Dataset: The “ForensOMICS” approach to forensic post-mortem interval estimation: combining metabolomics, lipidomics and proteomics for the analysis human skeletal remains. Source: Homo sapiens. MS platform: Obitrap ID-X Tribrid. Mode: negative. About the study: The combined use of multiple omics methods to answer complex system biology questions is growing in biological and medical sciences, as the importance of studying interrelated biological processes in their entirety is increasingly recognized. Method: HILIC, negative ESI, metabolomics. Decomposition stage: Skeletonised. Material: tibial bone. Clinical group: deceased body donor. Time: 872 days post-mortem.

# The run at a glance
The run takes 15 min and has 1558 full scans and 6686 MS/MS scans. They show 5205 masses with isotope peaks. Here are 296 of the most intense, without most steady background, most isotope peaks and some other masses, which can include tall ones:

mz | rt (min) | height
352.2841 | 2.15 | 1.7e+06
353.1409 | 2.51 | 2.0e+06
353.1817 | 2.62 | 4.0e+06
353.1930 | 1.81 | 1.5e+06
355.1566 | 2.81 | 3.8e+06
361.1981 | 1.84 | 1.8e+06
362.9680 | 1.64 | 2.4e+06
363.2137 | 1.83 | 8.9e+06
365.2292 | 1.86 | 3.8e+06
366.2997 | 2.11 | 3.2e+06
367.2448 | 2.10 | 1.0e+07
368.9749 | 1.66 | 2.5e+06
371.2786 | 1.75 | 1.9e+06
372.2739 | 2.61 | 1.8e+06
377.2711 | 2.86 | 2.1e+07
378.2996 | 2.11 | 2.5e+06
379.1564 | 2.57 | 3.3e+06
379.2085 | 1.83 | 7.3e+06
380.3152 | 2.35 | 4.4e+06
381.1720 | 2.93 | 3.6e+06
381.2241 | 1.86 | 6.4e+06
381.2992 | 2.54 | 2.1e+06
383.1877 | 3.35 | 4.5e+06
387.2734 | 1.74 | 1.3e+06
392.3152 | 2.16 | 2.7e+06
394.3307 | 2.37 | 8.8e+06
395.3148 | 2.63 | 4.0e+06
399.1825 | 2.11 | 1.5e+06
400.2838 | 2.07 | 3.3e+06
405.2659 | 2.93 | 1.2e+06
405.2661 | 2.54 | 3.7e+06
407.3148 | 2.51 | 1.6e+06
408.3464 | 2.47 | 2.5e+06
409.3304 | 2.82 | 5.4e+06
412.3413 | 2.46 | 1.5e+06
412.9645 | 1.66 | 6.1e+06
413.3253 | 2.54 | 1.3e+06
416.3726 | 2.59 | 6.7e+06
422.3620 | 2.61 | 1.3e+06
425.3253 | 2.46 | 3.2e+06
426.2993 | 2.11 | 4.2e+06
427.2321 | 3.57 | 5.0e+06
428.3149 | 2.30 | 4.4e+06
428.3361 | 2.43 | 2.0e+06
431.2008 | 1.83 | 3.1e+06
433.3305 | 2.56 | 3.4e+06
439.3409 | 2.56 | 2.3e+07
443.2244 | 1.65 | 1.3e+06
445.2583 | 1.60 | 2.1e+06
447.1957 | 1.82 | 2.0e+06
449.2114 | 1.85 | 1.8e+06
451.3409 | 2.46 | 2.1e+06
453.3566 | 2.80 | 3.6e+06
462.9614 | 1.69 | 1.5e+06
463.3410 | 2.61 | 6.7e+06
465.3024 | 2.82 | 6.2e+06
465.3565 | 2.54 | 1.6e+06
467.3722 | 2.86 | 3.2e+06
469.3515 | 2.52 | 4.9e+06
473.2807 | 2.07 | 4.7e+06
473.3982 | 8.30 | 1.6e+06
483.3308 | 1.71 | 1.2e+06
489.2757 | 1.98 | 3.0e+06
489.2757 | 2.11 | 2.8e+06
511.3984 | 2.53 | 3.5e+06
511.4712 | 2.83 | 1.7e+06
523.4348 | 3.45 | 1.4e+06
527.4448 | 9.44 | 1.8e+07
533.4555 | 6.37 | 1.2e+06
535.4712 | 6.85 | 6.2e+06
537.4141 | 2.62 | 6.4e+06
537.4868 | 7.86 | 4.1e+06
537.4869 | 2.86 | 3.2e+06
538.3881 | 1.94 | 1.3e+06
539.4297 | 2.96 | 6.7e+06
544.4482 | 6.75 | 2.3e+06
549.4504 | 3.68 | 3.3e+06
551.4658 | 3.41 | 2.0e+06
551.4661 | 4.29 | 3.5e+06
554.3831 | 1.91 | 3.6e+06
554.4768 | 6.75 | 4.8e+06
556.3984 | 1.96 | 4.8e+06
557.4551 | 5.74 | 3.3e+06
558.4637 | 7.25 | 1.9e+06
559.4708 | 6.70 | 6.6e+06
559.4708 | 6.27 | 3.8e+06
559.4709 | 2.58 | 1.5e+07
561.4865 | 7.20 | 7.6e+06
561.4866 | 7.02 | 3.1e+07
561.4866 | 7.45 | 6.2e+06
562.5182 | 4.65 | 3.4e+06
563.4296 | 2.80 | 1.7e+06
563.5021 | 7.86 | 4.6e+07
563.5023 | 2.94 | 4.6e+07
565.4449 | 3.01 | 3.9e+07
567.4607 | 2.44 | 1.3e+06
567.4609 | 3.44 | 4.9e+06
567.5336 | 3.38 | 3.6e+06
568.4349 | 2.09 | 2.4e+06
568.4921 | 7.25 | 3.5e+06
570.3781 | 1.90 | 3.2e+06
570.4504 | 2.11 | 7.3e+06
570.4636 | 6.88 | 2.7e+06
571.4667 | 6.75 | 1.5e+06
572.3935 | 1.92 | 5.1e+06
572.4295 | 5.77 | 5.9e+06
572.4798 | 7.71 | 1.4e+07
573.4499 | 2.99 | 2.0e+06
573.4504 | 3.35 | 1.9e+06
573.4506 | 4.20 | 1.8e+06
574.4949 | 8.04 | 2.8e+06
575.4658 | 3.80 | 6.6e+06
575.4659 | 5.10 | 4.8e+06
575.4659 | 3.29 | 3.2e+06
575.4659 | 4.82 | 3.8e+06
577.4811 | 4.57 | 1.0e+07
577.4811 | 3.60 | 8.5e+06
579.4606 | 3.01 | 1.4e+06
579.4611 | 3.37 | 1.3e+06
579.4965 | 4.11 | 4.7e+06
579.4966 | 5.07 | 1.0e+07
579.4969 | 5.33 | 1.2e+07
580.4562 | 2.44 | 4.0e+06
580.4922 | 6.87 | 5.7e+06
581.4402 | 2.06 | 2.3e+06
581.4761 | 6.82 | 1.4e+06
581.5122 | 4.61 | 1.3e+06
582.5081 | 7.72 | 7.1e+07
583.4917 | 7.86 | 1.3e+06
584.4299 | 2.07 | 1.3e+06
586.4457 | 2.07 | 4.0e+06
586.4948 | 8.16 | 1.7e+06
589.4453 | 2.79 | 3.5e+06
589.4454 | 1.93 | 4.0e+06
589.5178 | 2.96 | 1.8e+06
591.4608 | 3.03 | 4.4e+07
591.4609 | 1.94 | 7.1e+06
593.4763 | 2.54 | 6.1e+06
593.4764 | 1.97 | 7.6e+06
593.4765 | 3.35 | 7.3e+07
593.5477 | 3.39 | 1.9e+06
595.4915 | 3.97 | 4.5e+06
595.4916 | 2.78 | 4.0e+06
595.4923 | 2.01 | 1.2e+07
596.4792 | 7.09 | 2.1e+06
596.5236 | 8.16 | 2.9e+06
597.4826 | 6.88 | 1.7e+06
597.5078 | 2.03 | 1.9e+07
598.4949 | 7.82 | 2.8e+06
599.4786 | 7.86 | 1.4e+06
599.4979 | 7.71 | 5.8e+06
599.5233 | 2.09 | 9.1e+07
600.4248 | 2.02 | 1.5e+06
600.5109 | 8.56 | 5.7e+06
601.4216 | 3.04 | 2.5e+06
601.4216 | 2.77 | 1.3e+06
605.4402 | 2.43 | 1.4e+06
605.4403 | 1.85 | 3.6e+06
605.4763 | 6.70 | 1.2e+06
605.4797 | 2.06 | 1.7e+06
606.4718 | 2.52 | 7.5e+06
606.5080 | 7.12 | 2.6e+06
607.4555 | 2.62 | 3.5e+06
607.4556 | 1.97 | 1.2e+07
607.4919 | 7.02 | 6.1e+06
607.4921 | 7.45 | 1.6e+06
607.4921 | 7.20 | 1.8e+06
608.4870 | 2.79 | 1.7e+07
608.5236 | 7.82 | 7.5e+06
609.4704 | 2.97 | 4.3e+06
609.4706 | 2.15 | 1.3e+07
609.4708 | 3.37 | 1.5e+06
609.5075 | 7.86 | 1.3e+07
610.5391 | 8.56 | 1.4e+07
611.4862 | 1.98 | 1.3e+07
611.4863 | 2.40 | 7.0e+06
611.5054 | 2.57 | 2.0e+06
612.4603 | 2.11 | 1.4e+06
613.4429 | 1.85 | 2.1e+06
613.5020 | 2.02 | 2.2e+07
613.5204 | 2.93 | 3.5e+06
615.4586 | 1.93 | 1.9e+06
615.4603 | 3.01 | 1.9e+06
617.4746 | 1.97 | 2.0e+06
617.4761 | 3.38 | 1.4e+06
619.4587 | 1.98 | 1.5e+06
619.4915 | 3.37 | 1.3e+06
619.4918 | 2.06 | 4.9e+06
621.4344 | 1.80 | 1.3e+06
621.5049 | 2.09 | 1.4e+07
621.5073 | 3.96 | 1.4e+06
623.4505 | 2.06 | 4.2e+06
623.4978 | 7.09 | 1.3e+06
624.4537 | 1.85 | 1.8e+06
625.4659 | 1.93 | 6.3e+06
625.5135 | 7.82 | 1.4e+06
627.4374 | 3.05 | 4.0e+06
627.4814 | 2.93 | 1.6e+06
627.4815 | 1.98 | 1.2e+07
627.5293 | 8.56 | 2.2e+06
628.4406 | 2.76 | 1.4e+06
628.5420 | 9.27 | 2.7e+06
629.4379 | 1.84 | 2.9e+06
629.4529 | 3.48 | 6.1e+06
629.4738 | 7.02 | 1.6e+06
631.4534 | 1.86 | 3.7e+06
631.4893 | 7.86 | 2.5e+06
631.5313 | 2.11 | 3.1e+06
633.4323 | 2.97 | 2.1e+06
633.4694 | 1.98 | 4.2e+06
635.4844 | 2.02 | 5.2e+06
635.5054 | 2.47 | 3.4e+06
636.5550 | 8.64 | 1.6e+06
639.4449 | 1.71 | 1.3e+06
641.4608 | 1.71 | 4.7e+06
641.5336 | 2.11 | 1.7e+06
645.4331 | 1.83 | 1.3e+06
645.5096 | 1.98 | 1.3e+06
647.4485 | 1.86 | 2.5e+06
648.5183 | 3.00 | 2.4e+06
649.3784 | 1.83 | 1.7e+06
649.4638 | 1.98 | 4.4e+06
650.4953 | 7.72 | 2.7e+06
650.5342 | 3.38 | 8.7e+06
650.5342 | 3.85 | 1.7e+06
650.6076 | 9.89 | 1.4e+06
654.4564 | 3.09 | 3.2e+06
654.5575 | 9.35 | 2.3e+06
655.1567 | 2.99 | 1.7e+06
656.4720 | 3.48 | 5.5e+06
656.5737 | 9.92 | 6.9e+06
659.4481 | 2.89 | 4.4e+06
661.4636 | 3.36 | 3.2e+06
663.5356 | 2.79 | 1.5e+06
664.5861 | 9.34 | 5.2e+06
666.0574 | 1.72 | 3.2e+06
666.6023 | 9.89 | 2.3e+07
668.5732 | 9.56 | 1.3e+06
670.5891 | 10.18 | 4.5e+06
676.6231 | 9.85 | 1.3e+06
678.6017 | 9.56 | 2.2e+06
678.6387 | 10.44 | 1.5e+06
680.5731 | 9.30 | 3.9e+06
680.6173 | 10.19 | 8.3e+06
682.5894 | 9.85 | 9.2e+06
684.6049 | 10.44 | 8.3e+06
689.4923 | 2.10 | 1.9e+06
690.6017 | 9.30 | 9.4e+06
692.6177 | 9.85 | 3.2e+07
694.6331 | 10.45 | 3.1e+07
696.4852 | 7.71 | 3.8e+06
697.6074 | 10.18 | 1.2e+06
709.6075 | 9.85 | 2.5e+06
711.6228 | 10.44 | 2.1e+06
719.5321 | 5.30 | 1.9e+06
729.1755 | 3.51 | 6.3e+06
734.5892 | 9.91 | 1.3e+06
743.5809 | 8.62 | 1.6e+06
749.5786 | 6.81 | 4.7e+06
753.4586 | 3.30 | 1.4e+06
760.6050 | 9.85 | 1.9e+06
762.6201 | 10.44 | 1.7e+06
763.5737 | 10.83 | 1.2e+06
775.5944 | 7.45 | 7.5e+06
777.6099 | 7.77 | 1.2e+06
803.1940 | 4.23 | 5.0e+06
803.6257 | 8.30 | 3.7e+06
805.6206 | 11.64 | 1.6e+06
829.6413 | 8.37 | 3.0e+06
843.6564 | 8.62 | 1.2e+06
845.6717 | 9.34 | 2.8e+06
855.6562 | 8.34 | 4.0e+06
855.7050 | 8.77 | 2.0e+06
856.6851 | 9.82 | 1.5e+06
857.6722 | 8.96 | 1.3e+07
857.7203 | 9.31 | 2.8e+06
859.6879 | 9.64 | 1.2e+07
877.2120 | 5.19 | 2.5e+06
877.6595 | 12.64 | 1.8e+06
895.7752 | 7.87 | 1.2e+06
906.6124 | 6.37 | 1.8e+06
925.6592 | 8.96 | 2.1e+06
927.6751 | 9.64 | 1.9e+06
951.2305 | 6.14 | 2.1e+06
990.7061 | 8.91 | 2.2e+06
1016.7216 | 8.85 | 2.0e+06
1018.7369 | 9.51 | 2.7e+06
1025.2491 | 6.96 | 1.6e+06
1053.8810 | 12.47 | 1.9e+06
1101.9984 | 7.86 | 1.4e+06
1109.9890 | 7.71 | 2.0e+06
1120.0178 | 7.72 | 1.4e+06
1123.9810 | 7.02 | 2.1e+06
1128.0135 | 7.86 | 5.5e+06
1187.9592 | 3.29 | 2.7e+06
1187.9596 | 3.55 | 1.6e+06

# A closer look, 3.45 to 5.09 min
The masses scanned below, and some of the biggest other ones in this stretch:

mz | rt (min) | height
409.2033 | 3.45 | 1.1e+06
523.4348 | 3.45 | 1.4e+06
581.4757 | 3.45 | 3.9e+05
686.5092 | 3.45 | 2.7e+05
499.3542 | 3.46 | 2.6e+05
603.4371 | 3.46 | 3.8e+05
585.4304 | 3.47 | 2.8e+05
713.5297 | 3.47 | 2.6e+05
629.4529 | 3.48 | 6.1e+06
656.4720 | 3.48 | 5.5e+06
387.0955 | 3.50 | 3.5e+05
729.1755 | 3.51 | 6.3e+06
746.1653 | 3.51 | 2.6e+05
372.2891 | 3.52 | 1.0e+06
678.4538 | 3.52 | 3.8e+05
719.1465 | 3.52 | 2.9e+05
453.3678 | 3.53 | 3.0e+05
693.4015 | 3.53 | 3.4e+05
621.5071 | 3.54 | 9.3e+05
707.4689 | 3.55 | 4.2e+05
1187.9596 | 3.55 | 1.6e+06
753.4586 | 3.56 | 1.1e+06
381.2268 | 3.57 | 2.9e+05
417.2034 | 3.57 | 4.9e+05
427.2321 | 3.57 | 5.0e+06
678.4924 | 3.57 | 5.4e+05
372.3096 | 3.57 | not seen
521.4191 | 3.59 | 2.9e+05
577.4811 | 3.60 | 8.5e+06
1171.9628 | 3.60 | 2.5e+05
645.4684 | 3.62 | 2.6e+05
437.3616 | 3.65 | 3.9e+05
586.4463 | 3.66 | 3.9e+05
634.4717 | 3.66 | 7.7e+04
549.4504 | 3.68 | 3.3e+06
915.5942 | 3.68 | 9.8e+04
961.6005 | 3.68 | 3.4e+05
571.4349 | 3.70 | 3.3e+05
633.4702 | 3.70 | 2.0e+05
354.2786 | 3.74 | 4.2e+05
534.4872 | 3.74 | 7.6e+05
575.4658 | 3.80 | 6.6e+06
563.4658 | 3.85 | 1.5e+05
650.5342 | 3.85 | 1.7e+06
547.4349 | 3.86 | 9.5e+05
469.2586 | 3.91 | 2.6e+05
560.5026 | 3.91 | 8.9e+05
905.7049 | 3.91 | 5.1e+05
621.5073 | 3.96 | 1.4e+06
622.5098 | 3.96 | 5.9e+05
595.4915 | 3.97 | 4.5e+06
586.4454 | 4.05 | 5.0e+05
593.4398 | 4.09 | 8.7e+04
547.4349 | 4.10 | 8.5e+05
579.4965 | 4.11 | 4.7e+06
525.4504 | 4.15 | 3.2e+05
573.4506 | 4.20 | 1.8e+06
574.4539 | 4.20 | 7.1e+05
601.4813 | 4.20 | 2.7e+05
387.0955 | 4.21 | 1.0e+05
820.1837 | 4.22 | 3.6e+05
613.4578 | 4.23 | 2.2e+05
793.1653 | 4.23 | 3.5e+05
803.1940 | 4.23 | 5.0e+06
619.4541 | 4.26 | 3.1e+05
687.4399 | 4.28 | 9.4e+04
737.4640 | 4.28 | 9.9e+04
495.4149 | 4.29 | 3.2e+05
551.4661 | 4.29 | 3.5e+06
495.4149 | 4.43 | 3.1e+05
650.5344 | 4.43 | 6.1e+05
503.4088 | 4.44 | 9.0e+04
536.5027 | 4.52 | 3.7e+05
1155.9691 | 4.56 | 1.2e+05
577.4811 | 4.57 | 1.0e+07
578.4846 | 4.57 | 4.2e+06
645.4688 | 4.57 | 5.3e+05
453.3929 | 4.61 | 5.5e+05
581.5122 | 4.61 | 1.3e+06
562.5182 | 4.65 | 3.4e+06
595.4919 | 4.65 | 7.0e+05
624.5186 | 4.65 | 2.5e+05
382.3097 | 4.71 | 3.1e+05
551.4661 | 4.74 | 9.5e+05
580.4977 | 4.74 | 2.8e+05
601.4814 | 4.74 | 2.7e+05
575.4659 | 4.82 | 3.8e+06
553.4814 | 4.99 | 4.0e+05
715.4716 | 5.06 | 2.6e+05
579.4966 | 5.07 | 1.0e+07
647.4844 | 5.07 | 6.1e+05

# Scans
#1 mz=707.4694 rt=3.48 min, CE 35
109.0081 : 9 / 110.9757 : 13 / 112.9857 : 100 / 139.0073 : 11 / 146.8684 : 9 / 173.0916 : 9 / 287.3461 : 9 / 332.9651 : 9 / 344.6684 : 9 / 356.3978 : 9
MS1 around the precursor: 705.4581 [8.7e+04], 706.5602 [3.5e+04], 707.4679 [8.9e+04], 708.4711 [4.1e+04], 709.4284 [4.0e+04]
Best ion formula, uncertain: C40H67O10-. This scan alone may not settle the call. Some main peaks are unassigned, so the spectrum may be mixed.

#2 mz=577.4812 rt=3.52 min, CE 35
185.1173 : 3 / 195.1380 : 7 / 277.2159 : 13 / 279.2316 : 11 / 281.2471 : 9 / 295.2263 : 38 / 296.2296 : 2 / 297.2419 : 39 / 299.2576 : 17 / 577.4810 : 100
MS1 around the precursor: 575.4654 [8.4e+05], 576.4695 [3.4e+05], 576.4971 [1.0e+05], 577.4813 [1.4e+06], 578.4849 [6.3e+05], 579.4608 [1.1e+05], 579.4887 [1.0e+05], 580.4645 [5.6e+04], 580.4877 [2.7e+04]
Composition C36H65O5-; not identified further.
Peak formulas, by exact mass:
577.4810: C36H65O5- precursor
299.2576: C18H35O3-
297.2419: C18H33O3-
295.2263: C18H31O3-
281.2471: C18H33O2-
279.2316: C18H31O2-
277.2159: C18H29O2-
195.1380: C12H19O2-
185.1173: C10H17O3-

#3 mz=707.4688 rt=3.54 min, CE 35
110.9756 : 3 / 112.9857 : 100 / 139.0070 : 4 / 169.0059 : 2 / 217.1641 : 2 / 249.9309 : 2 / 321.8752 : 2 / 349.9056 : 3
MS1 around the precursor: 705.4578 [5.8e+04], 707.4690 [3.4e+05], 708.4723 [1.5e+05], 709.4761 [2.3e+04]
Best ion formula, uncertain: C40H67O10-. This scan alone may not settle the call. Some main peaks are unassigned, so the spectrum may be mixed.

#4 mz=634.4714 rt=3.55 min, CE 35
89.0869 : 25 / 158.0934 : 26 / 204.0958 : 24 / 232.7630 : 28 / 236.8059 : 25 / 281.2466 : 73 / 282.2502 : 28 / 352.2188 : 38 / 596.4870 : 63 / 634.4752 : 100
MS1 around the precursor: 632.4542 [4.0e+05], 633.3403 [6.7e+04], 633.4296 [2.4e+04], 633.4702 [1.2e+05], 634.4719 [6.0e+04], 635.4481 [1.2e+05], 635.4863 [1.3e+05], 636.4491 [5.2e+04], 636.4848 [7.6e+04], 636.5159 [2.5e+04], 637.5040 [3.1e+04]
Best ion formula, uncertain: C34H68NO7S-. This ion alone may not settle the call.

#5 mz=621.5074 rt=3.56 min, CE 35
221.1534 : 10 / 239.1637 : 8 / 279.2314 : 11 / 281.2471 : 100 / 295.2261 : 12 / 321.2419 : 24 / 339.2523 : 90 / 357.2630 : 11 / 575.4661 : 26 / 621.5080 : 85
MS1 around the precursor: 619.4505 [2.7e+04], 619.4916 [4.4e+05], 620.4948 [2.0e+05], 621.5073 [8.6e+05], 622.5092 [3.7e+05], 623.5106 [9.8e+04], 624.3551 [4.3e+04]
Best ion formula, uncertain: C38H69O6-.
Peak formulas, by exact mass:
621.5080: C38H69O6- precursor
575.4661: C36H63O5- (C2H6O lost)
357.2630: C20H37O5-
339.2523: C20H35O4-
321.2419: C20H33O3-
295.2261: C18H31O3-
281.2471: C18H33O2-
279.2314: C18H31O2-
239.1637: C14H23O3-
221.1534: C14H21O2-

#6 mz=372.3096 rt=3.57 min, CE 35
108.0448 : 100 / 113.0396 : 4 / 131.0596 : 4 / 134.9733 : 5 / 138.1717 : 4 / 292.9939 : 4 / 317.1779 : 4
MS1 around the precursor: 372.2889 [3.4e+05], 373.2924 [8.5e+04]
Ranked ion formulas (unconfirmed): C21H42NO4-, score 0.55. If right, neutral C21H43NO4, [M-H]-.

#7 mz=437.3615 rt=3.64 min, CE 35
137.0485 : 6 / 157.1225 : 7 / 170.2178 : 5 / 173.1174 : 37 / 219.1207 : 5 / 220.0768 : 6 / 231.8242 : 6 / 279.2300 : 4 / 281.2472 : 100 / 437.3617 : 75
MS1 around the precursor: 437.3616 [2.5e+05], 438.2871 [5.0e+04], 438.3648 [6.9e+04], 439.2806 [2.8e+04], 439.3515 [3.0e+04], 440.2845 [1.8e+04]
Ion C27H49O4-, likely [M-H]- of C27H50O4; structure open.
Peak formulas, by exact mass:
437.3617: C27H49O4- precursor
281.2472: C18H33O2-
279.2300: C18H31O2-
173.1174: C9H17O3-
157.1225: C9H17O2-
Chance of each structure for C27H50O4 [M-H]-:
10% 3-[(Z)-octadec-9-enoyl]oxynonanoic acid, CCCCCCCCC=CCCCCCCCC(=O)OC(CCCCCC)CC(=O)O
3% 5-[(Z)-octadec-9-enoyl]oxynonanoic acid, CCCCCCCCC=CCCCCCCCC(=O)OC(CCCC)CCCC(=O)O
87% none of these

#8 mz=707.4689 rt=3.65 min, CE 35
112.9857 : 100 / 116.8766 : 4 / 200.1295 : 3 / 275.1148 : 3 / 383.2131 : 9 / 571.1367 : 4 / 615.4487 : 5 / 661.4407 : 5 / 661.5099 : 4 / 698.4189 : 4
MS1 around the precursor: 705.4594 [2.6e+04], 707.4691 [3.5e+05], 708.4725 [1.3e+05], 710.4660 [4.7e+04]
Best ion formula, uncertain: C40H67O10-. This scan alone may not settle the call. Some main peaks are unassigned, so the spectrum may be mixed.

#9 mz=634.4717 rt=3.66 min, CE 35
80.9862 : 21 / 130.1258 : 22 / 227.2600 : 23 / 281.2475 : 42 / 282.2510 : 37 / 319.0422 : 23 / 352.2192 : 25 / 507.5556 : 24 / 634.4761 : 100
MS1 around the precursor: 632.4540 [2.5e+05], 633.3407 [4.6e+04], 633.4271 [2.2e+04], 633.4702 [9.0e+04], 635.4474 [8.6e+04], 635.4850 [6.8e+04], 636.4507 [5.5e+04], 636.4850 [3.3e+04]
Best ion formula, uncertain: C34H68NO7S-. This ion alone may not settle the call.

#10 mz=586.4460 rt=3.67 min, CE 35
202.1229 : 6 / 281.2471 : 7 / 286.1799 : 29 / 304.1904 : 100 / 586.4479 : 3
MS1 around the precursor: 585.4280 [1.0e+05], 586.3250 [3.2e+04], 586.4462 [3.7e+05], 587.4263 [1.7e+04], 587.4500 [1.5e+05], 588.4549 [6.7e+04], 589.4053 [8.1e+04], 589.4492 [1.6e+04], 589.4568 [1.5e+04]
Ion C36H60NO5-, likely [M-H]- of C36H61NO5; structure open.
Peak formulas, by exact mass:
586.4479: C36H60NO5- precursor
304.1904: C18H26NO3-
286.1799: C18H24NO2-
281.2471: C18H33O2-
202.1229: C13H16NO-

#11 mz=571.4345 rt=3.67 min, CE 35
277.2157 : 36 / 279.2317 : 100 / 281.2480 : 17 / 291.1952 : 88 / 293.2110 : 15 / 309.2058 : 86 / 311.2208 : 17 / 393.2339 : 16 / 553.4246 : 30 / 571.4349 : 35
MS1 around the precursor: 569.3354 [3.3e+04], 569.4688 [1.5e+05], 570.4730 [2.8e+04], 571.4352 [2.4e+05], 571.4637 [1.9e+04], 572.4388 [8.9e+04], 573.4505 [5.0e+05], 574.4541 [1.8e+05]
Composition C36H59O5-; not identified further. Class: Fatty Acyls.
Peak formulas, by exact mass:
571.4349: C36H59O5- precursor
553.4246: C36H57O4- (H2O lost)
311.2208: C18H31O4-
309.2058: C18H29O4-
293.2110: C18H29O3-
291.1952: C18H27O3-
281.2480: C18H33O2-
279.2317: C18H31O2-
277.2157: C18H29O2-

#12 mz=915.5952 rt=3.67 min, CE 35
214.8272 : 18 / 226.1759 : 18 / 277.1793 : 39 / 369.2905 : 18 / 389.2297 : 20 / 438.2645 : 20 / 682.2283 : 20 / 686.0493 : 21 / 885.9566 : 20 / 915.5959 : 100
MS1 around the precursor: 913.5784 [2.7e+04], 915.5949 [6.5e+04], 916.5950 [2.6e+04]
Best ion formula, uncertain: C56H83O10-. This ion alone may not settle the call.

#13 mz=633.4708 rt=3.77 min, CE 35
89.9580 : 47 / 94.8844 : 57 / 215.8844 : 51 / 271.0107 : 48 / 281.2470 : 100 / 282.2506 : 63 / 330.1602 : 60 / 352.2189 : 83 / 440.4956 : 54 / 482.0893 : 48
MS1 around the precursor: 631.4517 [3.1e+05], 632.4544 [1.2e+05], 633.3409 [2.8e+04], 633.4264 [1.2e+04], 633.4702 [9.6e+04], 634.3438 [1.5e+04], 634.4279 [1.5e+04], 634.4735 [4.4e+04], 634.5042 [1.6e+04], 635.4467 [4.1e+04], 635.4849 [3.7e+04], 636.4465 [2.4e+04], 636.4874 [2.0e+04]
Best ion formula, uncertain: C38H65O7-. This ion alone may not settle the call. Some main peaks are unassigned, so the spectrum may be mixed.

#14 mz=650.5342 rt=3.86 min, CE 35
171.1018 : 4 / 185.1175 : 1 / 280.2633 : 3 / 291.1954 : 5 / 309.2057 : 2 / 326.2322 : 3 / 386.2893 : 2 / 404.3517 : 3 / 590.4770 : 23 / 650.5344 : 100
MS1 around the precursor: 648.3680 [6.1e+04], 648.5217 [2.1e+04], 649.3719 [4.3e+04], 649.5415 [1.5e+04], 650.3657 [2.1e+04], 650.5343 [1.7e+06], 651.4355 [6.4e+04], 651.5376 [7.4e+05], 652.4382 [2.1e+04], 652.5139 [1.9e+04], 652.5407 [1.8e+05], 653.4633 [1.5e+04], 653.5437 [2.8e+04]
C39H72NO6- fits the precursor's mass; [M-H]- of C39H73NO6. Structure not assigned.
Peak formulas, by exact mass:
650.5344: C39H72NO6- precursor
590.4770: C36H64NO5- (C3H8O lost)
404.3517: C26H46NO2-
386.2893: C21H40NO5-
326.2322: C18H32NO4-
309.2057: C18H29O4-
291.1954: C18H27O3-
280.2633: C18H34NO-
185.1175: C10H17O3-
171.1018: C9H15O3-

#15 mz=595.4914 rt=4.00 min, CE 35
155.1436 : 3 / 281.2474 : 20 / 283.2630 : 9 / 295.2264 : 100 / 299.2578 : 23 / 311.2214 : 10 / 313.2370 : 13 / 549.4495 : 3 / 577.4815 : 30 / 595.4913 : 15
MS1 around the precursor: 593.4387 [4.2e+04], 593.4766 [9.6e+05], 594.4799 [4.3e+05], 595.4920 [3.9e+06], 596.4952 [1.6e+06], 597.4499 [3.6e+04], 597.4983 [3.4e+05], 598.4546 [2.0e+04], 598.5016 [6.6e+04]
Composition C36H67O6-; not identified further.
Peak formulas, by exact mass:
595.4913: C36H67O6- precursor
577.4815: C36H65O5- (H2O lost)
313.2370: C18H33O4-
311.2214: C18H31O4-
299.2578: C18H35O3-
295.2264: C18H31O3-
283.2630: C18H35O2-
281.2474: C18H33O2-

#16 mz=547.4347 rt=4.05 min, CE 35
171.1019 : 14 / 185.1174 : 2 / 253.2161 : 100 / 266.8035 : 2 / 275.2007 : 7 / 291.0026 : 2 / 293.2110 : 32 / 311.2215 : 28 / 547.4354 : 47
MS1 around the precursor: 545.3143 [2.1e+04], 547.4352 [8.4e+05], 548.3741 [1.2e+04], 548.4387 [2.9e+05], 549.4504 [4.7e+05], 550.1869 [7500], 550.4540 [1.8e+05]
Composition C32H60NaO5-; not identified further. This ion alone may not settle the call.
Peak formulas, by exact mass:
547.4354: C32H60NaO5- precursor
171.1019: C9H15O3-

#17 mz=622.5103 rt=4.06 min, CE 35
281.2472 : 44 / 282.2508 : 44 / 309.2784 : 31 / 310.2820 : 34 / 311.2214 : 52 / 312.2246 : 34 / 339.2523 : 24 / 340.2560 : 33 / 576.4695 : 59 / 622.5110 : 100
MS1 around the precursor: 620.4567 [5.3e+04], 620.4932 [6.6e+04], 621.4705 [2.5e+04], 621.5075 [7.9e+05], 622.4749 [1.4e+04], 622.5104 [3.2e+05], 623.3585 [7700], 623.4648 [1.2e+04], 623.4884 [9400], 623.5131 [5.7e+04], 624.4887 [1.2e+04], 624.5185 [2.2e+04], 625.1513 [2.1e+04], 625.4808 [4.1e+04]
Ion C38H69O6-, likely [M-H]- of C38H70O6; structure open. What was isolated is the M+1 isotope of that ion.

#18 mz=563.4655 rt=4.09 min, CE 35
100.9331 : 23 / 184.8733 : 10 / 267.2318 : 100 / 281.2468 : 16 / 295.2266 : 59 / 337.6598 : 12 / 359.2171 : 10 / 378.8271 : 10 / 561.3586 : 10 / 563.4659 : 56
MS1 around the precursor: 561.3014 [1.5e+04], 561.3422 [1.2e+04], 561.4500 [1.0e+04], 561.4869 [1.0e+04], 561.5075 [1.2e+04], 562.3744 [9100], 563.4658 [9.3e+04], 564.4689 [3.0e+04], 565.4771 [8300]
Best ion formula, uncertain: C35H63O5-.
Peak formulas, by exact mass:
563.4659: C35H63O5- precursor
295.2266: C18H31O3-
281.2468: C18H33O2-
267.2318: C17H31O2-

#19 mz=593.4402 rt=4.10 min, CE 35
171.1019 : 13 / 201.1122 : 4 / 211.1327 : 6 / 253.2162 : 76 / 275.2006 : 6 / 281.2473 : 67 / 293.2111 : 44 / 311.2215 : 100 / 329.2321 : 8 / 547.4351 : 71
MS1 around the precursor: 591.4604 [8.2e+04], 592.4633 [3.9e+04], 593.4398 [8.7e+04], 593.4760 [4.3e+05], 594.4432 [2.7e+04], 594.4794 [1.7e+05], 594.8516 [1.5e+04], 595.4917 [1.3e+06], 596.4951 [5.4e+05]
Best ion formula, uncertain: C33H62NaO7-. This ion alone may not settle the call. The spectrum may be mixed.
Peak formulas, by exact mass:
547.4351: C32H60NaO5- (CH2O2 lost)
201.1122: C10H17O4-
171.1019: C9H15O3-

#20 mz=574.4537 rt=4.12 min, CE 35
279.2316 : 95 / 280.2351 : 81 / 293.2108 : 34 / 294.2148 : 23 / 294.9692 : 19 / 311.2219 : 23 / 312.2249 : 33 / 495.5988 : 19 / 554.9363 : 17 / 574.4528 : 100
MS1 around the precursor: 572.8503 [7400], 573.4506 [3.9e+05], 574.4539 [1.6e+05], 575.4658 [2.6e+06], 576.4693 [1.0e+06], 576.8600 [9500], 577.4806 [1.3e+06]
Composition C36H61O5-; not identified further. What was isolated is the M+1 isotope of that ion.

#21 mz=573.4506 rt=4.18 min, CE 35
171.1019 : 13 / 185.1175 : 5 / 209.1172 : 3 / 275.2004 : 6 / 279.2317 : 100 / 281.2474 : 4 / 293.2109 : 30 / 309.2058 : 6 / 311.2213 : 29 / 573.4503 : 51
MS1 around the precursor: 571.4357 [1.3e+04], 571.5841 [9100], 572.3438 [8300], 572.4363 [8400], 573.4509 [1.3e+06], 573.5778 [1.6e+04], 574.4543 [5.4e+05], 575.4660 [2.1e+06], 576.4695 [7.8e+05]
Composition C36H61O5-; not identified further.
Peak formulas, by exact mass:
573.4503: C36H61O5- precursor
311.2213: C18H31O4-
309.2058: C18H29O4-
293.2109: C18H29O3-
279.2317: C18H31O2-
275.2004: C18H27O2-
185.1175: C10H17O3-
171.1019: C9H15O3-

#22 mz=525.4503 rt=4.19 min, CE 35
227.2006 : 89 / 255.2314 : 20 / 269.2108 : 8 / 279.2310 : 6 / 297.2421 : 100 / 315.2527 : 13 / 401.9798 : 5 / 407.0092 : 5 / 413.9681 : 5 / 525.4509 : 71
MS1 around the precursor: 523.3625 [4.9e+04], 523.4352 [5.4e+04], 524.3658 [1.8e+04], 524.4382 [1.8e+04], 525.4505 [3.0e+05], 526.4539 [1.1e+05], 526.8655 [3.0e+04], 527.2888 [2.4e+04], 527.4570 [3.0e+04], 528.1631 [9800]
Composition C32H61O5-; not identified further.
Peak formulas, by exact mass:
525.4509: C32H61O5- precursor
315.2527: C18H35O4-
297.2421: C18H33O3-
279.2310: C18H31O2-
269.2108: C16H29O3-
255.2314: C16H31O2-
227.2006: C14H27O2-

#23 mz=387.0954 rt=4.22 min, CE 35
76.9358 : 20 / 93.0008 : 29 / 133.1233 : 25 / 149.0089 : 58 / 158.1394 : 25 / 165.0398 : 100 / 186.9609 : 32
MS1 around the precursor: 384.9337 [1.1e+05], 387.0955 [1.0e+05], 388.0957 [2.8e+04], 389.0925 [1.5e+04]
No confident match or formula.

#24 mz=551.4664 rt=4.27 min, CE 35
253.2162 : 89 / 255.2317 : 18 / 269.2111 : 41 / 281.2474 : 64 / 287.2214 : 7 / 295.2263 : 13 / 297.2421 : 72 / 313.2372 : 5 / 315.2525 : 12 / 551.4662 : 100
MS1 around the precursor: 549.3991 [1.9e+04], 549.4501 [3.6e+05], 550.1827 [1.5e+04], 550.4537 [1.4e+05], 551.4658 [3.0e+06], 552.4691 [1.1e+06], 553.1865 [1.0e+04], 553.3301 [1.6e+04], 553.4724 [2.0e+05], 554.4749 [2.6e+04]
Composition C34H63O5-; not identified further.
Peak formulas, by exact mass:
551.4662: C34H63O5- precursor
315.2525: C18H35O4-
313.2372: C18H33O4-
297.2421: C18H33O3-
295.2263: C18H31O3-
287.2214: C16H31O4-
281.2474: C18H33O2-
269.2111: C16H29O3-
255.2317: C16H31O2-
253.2162: C16H29O2-

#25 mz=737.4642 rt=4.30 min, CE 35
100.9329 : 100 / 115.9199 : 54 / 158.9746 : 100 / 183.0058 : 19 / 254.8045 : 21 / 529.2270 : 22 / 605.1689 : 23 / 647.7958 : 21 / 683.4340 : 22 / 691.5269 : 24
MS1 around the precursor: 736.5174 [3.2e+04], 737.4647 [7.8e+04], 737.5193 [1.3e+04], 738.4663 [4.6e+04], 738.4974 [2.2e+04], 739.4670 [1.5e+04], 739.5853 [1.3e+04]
Losses from the precursor: 3 H2O to 683.4340.

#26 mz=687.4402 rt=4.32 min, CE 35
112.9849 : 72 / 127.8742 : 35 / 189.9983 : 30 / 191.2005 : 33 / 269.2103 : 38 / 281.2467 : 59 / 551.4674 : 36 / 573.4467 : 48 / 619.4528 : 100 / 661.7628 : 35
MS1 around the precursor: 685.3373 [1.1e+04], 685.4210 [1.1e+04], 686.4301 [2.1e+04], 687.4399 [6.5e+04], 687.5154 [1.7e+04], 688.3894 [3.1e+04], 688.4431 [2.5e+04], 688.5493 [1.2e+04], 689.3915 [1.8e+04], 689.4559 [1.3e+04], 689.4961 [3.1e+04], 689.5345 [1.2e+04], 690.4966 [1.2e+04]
Composition C38H62F3O7-; not identified further. This ion alone may not settle the call.

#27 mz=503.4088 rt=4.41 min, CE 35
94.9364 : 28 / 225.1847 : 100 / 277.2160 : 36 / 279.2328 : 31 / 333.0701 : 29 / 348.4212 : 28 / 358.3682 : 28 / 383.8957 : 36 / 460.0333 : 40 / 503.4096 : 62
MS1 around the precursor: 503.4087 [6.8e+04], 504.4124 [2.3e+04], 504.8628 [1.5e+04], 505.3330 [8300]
Best ion formula, uncertain: C32H55O4-.

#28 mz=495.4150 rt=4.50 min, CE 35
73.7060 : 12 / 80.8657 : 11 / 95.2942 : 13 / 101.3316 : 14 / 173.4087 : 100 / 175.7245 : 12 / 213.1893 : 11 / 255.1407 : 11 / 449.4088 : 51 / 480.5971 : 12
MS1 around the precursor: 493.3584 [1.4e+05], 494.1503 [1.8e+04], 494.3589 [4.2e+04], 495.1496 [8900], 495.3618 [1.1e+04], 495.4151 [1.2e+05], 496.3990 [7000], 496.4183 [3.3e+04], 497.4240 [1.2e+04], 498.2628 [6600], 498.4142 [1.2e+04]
Best ion formula, uncertain: C29H55N2O4-. Some main peaks are unassigned, so the spectrum may be mixed.

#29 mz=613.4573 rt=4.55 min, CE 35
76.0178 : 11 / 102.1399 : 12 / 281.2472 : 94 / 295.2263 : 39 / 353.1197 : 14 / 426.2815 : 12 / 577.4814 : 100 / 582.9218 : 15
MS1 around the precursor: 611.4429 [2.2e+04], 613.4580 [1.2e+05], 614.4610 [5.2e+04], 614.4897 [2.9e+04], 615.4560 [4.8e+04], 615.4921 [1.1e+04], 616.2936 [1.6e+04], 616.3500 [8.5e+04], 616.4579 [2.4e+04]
Ion C36H66ClO5-, likely [M+Cl]- of C36H66O5; structure open. This ion alone may not settle the call.
Peak formulas, by exact mass:
577.4814: C36H65O5- (HCl lost)
295.2263: C18H31O3-
281.2472: C18H33O2-

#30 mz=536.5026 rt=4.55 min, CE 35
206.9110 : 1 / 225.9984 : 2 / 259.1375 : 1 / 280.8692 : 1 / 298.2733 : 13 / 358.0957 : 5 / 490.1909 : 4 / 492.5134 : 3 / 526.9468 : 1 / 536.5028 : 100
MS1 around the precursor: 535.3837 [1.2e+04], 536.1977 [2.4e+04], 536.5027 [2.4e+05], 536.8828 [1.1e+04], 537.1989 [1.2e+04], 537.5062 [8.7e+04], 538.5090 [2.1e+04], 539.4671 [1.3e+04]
Ion C34H66NO3-, likely [M-H]- of C34H67NO3; structure open.
Peak formulas, by exact mass:
536.5028: C34H66NO3- precursor
492.5134: C33H66NO- (CO2 lost)
298.2733: C18H36NO2-

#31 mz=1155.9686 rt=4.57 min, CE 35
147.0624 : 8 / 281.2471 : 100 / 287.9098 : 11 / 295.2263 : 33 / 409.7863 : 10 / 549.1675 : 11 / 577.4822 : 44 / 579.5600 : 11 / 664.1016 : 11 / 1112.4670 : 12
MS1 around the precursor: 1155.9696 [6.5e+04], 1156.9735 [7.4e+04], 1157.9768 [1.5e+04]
Composition C72H131O10-; not identified further. Class: Fatty Acyls. This ion alone may not settle the call.
Peak formulas, by exact mass:
295.2263: C18H31O3-
281.2471: C18H33O2-

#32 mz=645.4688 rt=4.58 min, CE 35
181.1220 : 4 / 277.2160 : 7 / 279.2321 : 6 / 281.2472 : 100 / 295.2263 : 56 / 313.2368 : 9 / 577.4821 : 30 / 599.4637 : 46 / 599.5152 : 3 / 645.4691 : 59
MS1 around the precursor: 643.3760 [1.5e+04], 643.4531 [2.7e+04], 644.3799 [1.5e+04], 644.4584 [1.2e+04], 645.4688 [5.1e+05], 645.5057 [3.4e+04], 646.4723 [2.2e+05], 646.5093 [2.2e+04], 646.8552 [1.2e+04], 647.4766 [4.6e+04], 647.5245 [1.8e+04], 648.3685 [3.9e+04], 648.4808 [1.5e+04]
Composition C37H66NaO7-; not identified further. This ion alone may not settle the call.
Peak formulas, by exact mass:
645.4691: C37H66NaO7- precursor
599.4637: C36H64NaO5- (CH2O2 lost)

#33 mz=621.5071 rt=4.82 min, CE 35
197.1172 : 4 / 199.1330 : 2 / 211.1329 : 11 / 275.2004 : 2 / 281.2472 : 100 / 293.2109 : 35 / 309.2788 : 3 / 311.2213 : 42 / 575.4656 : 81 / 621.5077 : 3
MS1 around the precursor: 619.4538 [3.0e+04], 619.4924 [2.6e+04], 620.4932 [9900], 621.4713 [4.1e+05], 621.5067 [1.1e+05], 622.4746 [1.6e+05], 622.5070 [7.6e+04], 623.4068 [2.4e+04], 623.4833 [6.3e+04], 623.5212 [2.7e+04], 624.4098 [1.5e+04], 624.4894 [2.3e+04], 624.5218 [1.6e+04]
Best ion formula, uncertain: C38H69O6-. The spectrum may be mixed.
Peak formulas, by exact mass:
621.5077: C38H69O6- precursor
575.4656: C36H63O5- (C2H6O lost)
311.2213: C18H31O4-
293.2109: C18H29O3-
281.2472: C18H33O2-
211.1329: C12H19O3-

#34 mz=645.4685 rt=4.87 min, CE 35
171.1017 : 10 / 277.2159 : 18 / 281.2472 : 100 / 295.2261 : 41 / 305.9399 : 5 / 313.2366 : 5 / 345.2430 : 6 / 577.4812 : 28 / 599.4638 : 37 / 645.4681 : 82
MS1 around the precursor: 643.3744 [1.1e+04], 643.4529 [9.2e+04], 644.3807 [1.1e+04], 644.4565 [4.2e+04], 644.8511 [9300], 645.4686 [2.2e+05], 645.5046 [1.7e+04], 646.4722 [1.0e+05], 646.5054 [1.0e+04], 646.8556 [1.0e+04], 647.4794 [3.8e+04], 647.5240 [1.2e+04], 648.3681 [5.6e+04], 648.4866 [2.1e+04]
Best ion formula, uncertain: C37H66NaO7-. This ion alone may not settle the call.
Peak formulas, by exact mass:
645.4681: C37H66NaO7- precursor
599.4638: C36H64NaO5- (CH2O2 lost)
171.1017: C9H15O3-

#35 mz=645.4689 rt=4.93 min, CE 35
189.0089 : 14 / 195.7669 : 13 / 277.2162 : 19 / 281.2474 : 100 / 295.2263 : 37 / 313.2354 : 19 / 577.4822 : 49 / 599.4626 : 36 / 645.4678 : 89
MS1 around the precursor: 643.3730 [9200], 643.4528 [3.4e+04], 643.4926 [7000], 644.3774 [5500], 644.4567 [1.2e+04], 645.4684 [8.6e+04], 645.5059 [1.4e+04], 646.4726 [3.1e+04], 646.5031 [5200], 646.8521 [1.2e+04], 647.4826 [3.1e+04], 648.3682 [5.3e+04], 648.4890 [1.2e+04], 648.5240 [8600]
Best ion formula, uncertain: C37H66NaO7-. This ion alone may not settle the call.
Peak formulas, by exact mass:
645.4678: C37H66NaO7- precursor
599.4626: C36H64NaO5- (CH2O2 lost)

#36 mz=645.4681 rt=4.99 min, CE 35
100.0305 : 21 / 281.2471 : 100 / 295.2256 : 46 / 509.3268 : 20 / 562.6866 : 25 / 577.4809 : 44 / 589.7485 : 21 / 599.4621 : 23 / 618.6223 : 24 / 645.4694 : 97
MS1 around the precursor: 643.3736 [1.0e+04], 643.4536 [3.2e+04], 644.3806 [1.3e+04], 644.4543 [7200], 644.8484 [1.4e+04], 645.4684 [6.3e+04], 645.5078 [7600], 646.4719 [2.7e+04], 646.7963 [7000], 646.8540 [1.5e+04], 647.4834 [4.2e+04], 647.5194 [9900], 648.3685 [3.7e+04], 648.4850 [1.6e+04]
Best ion formula, uncertain: C37H66NaO7-. This ion alone may not settle the call.
Peak formulas, by exact mass:
645.4694: C37H66NaO7- precursor
599.4621: C36H64NaO5- (CH2O2 lost)

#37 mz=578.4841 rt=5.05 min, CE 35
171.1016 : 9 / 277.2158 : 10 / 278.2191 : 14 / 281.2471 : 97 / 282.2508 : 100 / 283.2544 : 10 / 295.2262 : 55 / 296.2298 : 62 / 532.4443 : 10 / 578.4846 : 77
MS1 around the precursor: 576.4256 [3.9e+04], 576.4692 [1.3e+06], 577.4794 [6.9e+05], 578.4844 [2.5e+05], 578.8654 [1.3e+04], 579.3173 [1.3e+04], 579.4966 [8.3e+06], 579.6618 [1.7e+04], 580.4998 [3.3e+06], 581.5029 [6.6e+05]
Best ion formula, uncertain: C36H65O5-. What was isolated is the M+1 isotope of that ion.

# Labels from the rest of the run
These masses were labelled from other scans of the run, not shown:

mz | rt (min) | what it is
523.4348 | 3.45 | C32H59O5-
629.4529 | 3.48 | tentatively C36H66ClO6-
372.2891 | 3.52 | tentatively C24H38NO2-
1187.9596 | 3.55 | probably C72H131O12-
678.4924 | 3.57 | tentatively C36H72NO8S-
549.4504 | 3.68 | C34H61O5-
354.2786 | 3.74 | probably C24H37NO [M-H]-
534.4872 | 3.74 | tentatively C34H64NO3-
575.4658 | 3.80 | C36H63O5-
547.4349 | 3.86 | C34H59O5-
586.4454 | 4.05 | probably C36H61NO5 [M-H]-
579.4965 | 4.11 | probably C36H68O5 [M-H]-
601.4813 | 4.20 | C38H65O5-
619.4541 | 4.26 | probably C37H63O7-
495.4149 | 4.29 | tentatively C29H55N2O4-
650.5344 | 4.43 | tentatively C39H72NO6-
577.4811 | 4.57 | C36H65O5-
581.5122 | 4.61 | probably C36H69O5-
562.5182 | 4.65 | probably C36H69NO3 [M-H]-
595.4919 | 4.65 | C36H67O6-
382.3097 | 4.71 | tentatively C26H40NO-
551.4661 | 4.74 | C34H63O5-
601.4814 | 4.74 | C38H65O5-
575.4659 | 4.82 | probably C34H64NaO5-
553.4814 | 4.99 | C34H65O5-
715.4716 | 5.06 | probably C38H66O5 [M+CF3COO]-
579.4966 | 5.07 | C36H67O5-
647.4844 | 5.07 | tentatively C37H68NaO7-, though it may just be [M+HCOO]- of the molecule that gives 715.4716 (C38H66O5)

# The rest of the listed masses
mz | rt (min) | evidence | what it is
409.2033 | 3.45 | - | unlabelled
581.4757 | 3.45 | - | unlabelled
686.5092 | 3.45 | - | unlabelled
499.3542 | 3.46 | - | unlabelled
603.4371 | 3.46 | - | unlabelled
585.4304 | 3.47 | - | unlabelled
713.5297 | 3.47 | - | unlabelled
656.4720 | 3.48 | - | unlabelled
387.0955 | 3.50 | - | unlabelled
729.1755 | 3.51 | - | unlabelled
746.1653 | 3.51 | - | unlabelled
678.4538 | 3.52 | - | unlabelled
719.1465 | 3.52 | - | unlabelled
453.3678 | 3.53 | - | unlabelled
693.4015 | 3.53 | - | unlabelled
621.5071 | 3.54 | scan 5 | tentatively C38H69O6-
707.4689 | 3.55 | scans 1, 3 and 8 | tentatively C40H67O10- (the spectrum may be mixed)
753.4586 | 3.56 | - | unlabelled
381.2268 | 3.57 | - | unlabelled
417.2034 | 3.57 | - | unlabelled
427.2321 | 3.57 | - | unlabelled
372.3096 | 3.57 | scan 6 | unlabelled
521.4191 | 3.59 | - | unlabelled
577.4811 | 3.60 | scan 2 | C36H65O5-
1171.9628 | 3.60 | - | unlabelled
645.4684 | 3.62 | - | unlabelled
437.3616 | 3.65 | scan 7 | probably C27H50O4 [M-H]-
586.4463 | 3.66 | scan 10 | probably C36H61NO5 [M-H]-
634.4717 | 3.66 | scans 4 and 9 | tentatively C34H68NO7S-
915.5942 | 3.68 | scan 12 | tentatively C56H83O10-
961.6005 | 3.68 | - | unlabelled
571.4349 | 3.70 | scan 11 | C36H59O5-
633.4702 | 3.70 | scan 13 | tentatively C38H65O7- (the spectrum may be mixed)
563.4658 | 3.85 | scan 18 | tentatively C35H63O5-
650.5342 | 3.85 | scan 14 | probably C39H73NO6 [M-H]-
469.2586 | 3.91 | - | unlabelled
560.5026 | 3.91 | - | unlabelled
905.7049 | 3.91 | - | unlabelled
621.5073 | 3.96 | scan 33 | tentatively C38H69O6- (the spectrum may be mixed)
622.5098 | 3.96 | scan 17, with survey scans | probably an isotope peak of 621.5073
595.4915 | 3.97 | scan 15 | C36H67O6-
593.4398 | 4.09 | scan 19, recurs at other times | tentatively C33H62NaO7- (the spectrum may be mixed) (perhaps background, or a peak's tail)
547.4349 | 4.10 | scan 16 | probably C32H60NaO5-
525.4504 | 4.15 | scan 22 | C32H61O5-
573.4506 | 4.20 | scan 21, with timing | probably [M-H]- of the molecule that gives 619.4541 (C36H62O5)
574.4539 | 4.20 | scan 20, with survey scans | probably an isotope peak of 573.4506
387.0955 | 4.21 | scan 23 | unlabelled
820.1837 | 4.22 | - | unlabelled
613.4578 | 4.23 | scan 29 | probably C36H66O5 [M+Cl]-
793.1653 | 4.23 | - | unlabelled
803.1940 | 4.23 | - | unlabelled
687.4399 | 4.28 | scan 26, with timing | probably C38H62F3O7-, though it may just be [M+HCOO+HCOONa]- of the molecule that gives 619.4541 (C36H62O5)
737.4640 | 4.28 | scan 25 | unlabelled
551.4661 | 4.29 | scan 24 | C34H63O5-
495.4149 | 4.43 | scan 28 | tentatively C29H55N2O4- (the spectrum may be mixed)
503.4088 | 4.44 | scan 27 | tentatively C32H55O4-
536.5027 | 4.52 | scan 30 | probably C34H67NO3 [M-H]-
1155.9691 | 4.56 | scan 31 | probably C72H131O10-
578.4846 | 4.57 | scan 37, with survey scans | probably an isotope peak of 577.4811
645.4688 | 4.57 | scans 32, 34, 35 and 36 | probably C37H66NaO7-
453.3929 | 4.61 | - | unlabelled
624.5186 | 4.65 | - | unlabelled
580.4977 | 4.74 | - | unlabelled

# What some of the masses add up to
- At 4.26 min, 2 masses probably come from one molecule, C36H62O5: 619.4541 [M+HCOO]- and 573.4506 [M-H]-.